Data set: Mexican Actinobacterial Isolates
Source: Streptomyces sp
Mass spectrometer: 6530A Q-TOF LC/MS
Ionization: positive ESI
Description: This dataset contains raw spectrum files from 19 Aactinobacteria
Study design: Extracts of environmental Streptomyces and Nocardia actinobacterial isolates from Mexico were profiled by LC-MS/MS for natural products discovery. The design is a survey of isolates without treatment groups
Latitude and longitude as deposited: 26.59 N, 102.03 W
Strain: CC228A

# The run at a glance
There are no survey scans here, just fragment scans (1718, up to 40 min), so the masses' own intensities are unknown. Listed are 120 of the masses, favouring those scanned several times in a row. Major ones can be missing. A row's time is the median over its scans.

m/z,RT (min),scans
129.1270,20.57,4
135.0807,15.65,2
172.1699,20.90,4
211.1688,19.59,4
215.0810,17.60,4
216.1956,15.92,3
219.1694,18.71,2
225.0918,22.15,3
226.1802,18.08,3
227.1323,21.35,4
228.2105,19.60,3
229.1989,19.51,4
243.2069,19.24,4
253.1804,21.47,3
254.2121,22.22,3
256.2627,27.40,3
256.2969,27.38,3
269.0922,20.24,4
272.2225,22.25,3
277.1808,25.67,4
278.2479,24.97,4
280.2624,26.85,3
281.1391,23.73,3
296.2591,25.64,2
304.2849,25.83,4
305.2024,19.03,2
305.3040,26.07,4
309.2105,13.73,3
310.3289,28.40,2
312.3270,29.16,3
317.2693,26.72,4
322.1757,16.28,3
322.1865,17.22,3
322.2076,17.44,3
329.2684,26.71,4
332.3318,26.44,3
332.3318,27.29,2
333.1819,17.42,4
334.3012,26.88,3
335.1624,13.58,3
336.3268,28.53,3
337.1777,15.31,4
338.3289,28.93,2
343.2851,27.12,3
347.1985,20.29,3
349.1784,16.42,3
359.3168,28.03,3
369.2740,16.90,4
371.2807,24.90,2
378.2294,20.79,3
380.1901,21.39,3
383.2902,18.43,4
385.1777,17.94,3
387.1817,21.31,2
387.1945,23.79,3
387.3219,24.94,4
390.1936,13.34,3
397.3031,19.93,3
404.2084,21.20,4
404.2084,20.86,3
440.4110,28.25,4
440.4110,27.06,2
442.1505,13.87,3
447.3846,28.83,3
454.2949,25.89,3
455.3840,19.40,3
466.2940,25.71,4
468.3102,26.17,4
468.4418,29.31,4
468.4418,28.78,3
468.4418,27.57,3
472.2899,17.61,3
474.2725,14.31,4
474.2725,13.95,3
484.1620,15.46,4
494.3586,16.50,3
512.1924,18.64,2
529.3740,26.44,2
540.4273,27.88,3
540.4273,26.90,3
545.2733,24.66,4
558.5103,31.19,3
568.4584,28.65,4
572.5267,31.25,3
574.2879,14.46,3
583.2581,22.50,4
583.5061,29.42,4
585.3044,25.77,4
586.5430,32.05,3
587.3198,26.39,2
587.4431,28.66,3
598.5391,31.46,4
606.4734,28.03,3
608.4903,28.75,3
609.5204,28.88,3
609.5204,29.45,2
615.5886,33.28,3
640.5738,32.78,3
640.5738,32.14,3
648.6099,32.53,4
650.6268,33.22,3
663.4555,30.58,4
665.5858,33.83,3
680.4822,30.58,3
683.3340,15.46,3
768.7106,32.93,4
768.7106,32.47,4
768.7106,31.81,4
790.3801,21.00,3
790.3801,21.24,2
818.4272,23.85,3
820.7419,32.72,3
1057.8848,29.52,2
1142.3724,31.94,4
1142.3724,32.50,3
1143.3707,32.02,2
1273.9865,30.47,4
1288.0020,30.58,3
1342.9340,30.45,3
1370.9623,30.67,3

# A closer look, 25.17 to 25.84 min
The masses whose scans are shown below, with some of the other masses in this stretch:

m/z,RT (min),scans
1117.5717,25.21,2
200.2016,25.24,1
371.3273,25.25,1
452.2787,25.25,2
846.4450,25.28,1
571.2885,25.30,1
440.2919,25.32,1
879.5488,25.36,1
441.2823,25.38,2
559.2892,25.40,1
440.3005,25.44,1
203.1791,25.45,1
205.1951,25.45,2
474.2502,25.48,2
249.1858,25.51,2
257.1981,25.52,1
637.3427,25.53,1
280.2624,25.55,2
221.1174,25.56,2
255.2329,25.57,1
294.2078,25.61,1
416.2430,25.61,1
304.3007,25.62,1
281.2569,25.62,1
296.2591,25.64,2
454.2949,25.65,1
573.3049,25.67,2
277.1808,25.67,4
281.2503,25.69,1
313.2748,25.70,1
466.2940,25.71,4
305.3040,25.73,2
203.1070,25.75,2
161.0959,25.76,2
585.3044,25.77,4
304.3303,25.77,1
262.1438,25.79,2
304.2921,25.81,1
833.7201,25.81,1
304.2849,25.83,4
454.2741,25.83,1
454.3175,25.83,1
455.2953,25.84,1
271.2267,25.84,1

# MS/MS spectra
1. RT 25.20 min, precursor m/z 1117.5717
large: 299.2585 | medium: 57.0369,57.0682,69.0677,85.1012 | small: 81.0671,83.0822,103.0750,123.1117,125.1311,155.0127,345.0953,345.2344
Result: Likely formula C24H47O12P ([2M+H]+, ion C48H95O24P2+). This ion alone may not settle the call.
Peaks:
  57.0682 C4H9+
  85.1012 C6H13+
  103.0750 C5H11O2+
  125.1311 C9H17+
  299.2585 C18H35O3+

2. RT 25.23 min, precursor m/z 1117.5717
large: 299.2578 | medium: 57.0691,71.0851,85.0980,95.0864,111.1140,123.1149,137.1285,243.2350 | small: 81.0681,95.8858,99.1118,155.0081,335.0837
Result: Tentatively the lipid LPI 15:0 (C24H47O12P, [2M+H]+). This ion alone may not settle the call.
Peaks:
  57.0691 C4H9+
  71.0851 C5H11+
  81.0681 C6H9+
  95.0864 C7H11+
  243.2350 C15H31O2+
  299.2578 C18H35O3+

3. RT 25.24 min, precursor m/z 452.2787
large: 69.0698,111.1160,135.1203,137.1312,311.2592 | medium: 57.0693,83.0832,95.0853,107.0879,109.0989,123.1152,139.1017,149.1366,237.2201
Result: Level 3: LPE 16:1 | C21H42NO7P | [M+H]+.
Peaks:
  57.0693 C4H9+
  69.0698 C5H9+
  95.0853 C7H11+
  111.1160 C8H15+
  123.1152 C9H15+
  137.1312 C10H17+
  237.2201 C16H29O+
  311.2592 C19H35O3+

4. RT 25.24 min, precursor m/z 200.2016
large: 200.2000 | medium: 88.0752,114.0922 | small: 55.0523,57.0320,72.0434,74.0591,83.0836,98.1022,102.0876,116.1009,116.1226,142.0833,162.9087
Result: Likely formula C12H25NO ([M+H]+, ion C12H26NO+).
Chance of each structure for C12H25NO [M+H]+:
  38% Dodecanamide, CCCCCCCCCCCC(N)=O
  22% N-decylacetamide, CCCCCCCCCCNC(C)=O
  40% none of these
Peaks:
  57.0320 C3H5O+
  72.0434 C3H6NO+
  74.0591 C3H8NO+
  88.0752 C4H10NO+
  114.0922 C6H12NO+ loss of C6H14
  200.2000 C12H26NO+ (precursor)

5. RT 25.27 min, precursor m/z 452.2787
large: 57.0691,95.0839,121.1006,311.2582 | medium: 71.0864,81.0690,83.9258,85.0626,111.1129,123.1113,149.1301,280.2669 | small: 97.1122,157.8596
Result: [M+H]+ of LPE 16:1, C21H42NO7P (rule-based lipid annotation).
Peaks:
  57.0691 C4H9+
  71.0864 C5H11+
  81.0690 C6H9+
  95.0839 C7H11+
  121.1006 C9H13+
  280.2669 C18H34NO+
  311.2582 C19H35O3+

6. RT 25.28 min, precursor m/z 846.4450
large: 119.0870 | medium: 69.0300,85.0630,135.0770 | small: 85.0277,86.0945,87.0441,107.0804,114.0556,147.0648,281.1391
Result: By mass alone: 114.0556 C5H8NO2+, 87.0441 C4H7O2+.

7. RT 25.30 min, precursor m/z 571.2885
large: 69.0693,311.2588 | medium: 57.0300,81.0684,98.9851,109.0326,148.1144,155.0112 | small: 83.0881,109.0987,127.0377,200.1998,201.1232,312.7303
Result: Tentatively the lipid LPI 16:1 (C25H47O12P, [M+H]+).
Peaks:
  69.0693 C5H9+
  81.0684 C6H9+
  98.9851 H4O4P+
  127.0377 C6H7O3+
  311.2588 C19H35O3+

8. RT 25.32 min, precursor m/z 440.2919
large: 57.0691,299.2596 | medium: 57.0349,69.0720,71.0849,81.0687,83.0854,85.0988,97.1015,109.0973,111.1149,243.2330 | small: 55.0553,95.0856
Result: Tentative formulas, best first: C24H43NO4P+, score 0.48. By mass alone: 97.1015 C7H13+, 83.0854 C6H11+, 71.0849 C5H11+, 57.0691 C4H9+, 57.0349 C3H5O+, 55.0553 C4H7+.

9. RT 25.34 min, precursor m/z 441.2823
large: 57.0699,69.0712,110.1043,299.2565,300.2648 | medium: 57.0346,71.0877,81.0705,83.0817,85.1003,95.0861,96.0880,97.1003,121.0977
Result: Tentative formulas, best first: C24H41O7+, score 0.17. Losses from the precursor: C2H8NO4P to 300.2648. By mass alone: 97.1003 C7H13+, 95.0861 C7H11+, 85.1003 C6H13+, 81.0705 C6H9+, 69.0712 C5H9+, 57.0699 C4H9+, 57.0346 C3H5O+.

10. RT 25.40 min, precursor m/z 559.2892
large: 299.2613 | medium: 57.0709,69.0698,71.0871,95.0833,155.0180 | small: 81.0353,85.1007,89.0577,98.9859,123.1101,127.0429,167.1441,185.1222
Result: The ion is C24H48O12P+.
Peaks:
  57.0709 C4H9+
  69.0698 C5H9+
  71.0871 C5H11+
  81.0353 C5H5O+
  85.1007 C6H13+
  98.9859 H4O4P+
  167.1441 C11H19O+
  299.2613 C18H35O3+

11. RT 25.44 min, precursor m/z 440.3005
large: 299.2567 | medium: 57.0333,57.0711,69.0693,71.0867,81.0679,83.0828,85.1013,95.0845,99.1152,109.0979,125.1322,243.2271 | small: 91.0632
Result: By mass alone: 125.1322 C9H17+, 99.1152 C7H15+, 85.1013 C6H13+, 71.0867 C5H11+, 69.0693 C5H9+, 57.0711 C4H9+, 57.0333 C3H5O+.

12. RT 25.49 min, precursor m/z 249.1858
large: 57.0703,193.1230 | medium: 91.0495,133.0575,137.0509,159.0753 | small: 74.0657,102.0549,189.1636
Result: Losses from the precursor: C4H8 to 193.1230. By mass alone: 57.0703 C4H9+.

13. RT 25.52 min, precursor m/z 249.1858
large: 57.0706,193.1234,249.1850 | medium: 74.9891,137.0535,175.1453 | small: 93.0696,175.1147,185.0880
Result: Tentatively 3',5'-Bis(tert-butyl)-4'-hydroxyacetophenone, CC(=O)c1cc(C(C)(C)C)c(O)c(C(C)(C)C)c1 (C16H24O2, [M+H]+).
Chance of each structure for C16H24O2 [M+H]+:
  52% 3',5'-Bis(tert-butyl)-4'-hydroxyacetophenone, CC(=O)c1cc(C(C)(C)C)c(O)c(C(C)(C)C)c1
  7% 2,6-ditert-butyl-4-(1-hydroxyethenyl)phenol, C=C(O)c1cc(C(C)(C)C)c(O)c(C(C)(C)C)c1
  41% none of these
Peaks:
  57.0706 C4H9+
  93.0696 C7H9+
  193.1234 C12H17O2+ loss of C4H8
  249.1850 C16H25O2+ (precursor)

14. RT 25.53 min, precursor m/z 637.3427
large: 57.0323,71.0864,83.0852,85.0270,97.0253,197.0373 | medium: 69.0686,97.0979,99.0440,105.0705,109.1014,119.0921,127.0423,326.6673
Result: By mass alone: 83.0852 C6H11+, 71.0864 C5H11+, 69.0686 C5H9+, 57.0323 C3H5O+.

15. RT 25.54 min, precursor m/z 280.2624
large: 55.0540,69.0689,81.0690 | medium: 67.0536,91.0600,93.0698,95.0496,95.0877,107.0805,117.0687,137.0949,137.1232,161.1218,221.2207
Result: Tentatively the lipid FA 18:2 amide (C18H33NO, [M+H]+).
Peaks:
  55.0540 C4H7+
  67.0536 C5H7+
  69.0689 C5H9+
  81.0690 C6H9+
  93.0698 C7H9+
  95.0496 C6H7O+
  117.0687 C9H9+
  137.0949 C9H13O+

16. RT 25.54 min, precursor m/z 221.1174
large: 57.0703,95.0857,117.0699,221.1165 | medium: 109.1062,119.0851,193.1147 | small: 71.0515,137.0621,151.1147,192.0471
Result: Likely formula C13H16O3 ([M+H]+, ion C13H17O3+).
Peaks:
  57.0703 C4H9+
  95.0857 C7H11+
  117.0699 C9H9+
  119.0851 C9H11+
  221.1165 C13H17O3+ (precursor)

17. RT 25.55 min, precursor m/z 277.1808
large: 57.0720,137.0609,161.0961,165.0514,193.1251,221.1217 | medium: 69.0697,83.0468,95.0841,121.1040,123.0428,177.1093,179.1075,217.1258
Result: Likely formula C17H24O3 ([M+H]+, ion C17H25O3+).

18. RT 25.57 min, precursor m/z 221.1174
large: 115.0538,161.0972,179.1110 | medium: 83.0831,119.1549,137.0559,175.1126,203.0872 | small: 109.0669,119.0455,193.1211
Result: Likely formula C13H16O3 ([M+H]+, ion C13H17O3+).

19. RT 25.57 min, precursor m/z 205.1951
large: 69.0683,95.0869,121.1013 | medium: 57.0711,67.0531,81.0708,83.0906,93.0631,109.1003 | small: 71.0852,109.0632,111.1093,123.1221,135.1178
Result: The ion is C15H25+.
Peaks:
  57.0711 C4H9+
  67.0531 C5H7+
  69.0683 C5H9+
  71.0852 C5H11+
  81.0708 C6H9+
  95.0869 C7H11+
  109.1003 C8H13+ loss of C7H12
  121.1013 C9H13+ loss of C6H12
  135.1178 C10H15+ loss of C5H10

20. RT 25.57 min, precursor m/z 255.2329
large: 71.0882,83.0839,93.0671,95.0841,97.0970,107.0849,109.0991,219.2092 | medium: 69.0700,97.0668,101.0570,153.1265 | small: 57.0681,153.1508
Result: Likely formula C16H30O2 ([M+H]+, ion C16H31O2+). Some main peaks are unassigned, so the spectrum may be mixed.

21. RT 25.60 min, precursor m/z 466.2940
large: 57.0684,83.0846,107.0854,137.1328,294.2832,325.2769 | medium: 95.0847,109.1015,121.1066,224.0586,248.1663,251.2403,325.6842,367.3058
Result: Lipid: LPE 17:1 (C22H44NO7P, [M+H]+).
Peaks:
  57.0684 C4H9+
  83.0846 C6H11+
  95.0847 C7H11+
  107.0854 C8H11+
  109.1015 C8H13+
  137.1328 C10H17+
  248.1663 C15H22NO2+
  325.2769 C20H37O3+

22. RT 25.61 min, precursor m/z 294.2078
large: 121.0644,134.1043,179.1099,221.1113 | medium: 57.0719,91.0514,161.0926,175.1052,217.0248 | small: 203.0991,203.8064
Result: Appears at about the same time as scan 17, and the two masses fit one molecule, C17H24O3, as [M+H]+ there and [M+NH4]+ here. That would make the ion C17H28NO3+.

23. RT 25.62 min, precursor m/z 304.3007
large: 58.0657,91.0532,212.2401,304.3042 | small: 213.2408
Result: [M]+ of C21H38N: Benzododecinium, CCCCCCCCCCCC[N+](C)(C)Cc1ccccc1, or an isomer much like it. Class: Benzene and substituted derivatives.
Peaks:
  58.0657 C3H8N+
  91.0532 C7H7+

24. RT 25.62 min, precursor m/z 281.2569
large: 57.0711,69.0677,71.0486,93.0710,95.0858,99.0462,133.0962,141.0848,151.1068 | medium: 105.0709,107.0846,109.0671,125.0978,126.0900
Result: By mass alone: 93.0710 C7H9+, 57.0711 C4H9+.

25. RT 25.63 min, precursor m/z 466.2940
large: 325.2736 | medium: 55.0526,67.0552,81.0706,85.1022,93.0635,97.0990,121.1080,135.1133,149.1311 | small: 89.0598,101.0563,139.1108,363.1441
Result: Level 3: LPE 17:1 | C22H44NO7P | [M+H]+. Double-bond position and branching are not determined.
Peaks:
  55.0526 C4H7+
  67.0552 C5H7+
  81.0706 C6H9+
  85.1022 C6H13+
  89.0598 C4H9O2+
  139.1108 C9H15O+
  149.1311 C11H17+
  325.2736 C20H37O3+

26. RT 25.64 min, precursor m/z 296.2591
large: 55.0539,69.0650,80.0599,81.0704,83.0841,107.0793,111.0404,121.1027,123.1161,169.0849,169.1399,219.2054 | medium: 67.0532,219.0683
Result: Best ion formula, uncertain: C18H34NO2+. Some main peaks are unassigned, so the spectrum may be mixed.

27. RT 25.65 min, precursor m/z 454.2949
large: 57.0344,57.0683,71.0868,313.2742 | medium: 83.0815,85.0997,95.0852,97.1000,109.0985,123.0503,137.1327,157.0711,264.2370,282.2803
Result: [M+H]+ of LPE 16:0, C21H44NO7P (rule-based lipid annotation).
Peaks:
  57.0344 C3H5O+
  57.0683 C4H9+
  71.0868 C5H11+
  85.0997 C6H13+
  95.0852 C7H11+
  97.1000 C7H13+
  137.1327 C10H17+
  282.2803 C18H36NO+
  313.2742 C19H37O3+

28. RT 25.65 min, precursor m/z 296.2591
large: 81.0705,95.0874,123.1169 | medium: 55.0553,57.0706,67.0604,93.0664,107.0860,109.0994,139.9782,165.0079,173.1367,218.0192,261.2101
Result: The ion is C18H34NO2+.
Peaks:
  55.0553 C4H7+
  57.0706 C4H9+
  81.0705 C6H9+
  95.0874 C7H11+
  107.0860 C8H11+
  109.0994 C8H13+
  123.1169 C9H15+

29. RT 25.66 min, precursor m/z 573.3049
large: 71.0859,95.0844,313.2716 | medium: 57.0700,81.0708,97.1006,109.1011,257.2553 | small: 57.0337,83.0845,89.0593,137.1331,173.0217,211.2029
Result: Probably LPI 16:0, C25H49O12P, as [M+H]+.
Peaks:
  57.0337 C3H5O+
  57.0700 C4H9+
  71.0859 C5H11+
  81.0708 C6H9+
  83.0845 C6H11+
  89.0593 C4H9O2+
  95.0844 C7H11+
  97.1006 C7H13+
  109.1011 C8H13+
  137.1331 C10H17+
  313.2716 C19H37O3+

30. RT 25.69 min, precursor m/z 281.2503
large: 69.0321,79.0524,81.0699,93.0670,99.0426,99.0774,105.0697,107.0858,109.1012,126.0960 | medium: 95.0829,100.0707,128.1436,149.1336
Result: Likely formula C18H32O2 ([M+H]+, ion C18H33O2+).
Peaks:
  69.0321 C4H5O+
  79.0524 C6H7+
  81.0699 C6H9+
  99.0426 C5H7O2+
  105.0697 C8H9+
  107.0858 C8H11+
  109.1012 C8H13+
  149.1336 C11H17+

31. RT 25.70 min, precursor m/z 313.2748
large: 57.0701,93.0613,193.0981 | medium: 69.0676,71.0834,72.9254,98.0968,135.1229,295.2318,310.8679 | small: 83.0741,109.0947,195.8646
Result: Best ion formula, uncertain: C19H37O3+. Possibly formed in the source. Some main peaks are unassigned, so the spectrum may be mixed.

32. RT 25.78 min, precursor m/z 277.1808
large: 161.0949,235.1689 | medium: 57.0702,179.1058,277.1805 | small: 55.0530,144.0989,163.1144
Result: Likely formula C17H24O3 ([M+H]+, ion C17H25O3+).
Chance of each structure for C17H24O3 [M+H]+:
  6% (2,6-ditert-butyl-4-formylphenyl) acetate, CC(=O)Oc1c(C(C)(C)C)cc(C=O)cc1C(C)(C)C
  4% (2,4-ditert-butyl-6-formylphenyl) acetate, CC(=O)Oc1c(C=O)cc(C(C)(C)C)cc1C(C)(C)C
  4% (3,6-ditert-butyl-2-formylphenyl) acetate, CC(=O)Oc1c(C(C)(C)C)ccc(C(C)(C)C)c1C=O
  86% none of these
Peaks:
  55.0530 C4H7+
  57.0702 C4H9+
  161.0949 C11H13O+
  179.1058 C11H15O2+ loss of C6H10O
  235.1689 C15H23O2+ loss of C2H2O
  277.1805 C17H25O3+ (precursor)

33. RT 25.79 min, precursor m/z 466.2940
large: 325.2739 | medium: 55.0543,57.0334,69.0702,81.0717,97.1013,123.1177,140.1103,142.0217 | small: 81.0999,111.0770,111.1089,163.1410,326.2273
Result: lysophosphatidylethanolamine; LPE 17:1; C22H44NO7P; [M+H]+.
Peaks:
  55.0543 C4H7+
  57.0334 C3H5O+
  69.0702 C5H9+
  81.0717 C6H9+
  97.1013 C7H13+
  123.1177 C9H15+
  325.2739 C20H37O3+

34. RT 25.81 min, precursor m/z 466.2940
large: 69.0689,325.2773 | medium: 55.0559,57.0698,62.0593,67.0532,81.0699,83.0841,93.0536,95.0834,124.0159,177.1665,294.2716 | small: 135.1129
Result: LPE 17:1, C22H44NO7P, [M+H]+; lysophosphatidylethanolamine by its class-specific fragments.
Peaks:
  55.0559 C4H7+
  57.0698 C4H9+
  62.0593 C2H8NO+
  67.0532 C5H7+
  69.0689 C5H9+
  81.0699 C6H9+
  83.0841 C6H11+
  93.0536 C3H9O3+
  124.0159 C2H7NO3P+
  325.2773 C20H37O3+

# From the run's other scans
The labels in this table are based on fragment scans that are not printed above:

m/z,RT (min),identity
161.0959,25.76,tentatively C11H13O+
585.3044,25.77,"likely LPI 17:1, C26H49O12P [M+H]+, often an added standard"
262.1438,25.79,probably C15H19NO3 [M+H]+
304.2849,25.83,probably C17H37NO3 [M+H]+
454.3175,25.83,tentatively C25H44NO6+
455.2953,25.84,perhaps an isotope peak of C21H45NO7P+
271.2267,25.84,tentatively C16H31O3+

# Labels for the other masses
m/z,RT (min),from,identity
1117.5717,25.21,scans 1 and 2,"tentatively LPI 15:0, C24H47O12P [2M+H]+"
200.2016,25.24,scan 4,probably C12H25NO [M+H]+
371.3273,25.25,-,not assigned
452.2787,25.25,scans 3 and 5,"LPE 16:1, C21H42NO7P [M+H]+"
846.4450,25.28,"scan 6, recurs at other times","not assigned (perhaps background, or a peak's tail)"
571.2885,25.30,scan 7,"tentatively LPI 16:1, C25H47O12P [M+H]+"
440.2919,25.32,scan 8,not assigned
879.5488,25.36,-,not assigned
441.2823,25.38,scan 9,not assigned
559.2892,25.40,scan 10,C24H48O12P+
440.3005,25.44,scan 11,not assigned
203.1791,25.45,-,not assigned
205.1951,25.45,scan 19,C15H25+
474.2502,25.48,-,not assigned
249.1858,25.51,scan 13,"tentatively 3',5'-Bis(tert-butyl)-4'-hydroxyacetophenone, C16H24O2 [M+H]+, usually a lab contaminant"
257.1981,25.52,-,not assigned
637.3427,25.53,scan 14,not assigned
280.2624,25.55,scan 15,"tentatively FA 18:2 amide, C18H33NO [M+H]+"
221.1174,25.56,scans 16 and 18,probably C13H16O3 [M+H]+
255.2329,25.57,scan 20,probably C16H30O2 [M+H]+ (the spectrum may be mixed)
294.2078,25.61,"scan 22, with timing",probably [M+NH4]+ of the molecule that gives 277.1808 (C17H24O3)
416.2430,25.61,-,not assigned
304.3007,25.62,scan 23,"Benzododecinium or an isomer, C21H38N [M]+, usually a lab contaminant"
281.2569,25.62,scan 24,not assigned
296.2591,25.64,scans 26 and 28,tentatively C18H34NO2+ (the spectrum may be mixed)
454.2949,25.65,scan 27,"LPE 16:0, C21H44NO7P [M+H]+"
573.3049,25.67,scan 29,"likely LPI 16:0, C25H49O12P [M+H]+"
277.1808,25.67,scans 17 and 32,probably C17H24O3 [M+H]+
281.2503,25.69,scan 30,probably C18H32O2 [M+H]+
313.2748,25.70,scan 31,tentatively C19H37O3+ (the spectrum may be mixed)
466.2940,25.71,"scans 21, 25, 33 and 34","LPE 17:1, C22H44NO7P [M+H]+"
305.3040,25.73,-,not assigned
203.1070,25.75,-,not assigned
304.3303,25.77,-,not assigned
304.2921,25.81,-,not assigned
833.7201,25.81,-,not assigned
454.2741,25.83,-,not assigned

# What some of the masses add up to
- At 25.67 min, 2 masses probably come from one molecule, C17H24O3: 277.1808 [M+H]+ and 294.2078 [M+NH4]+.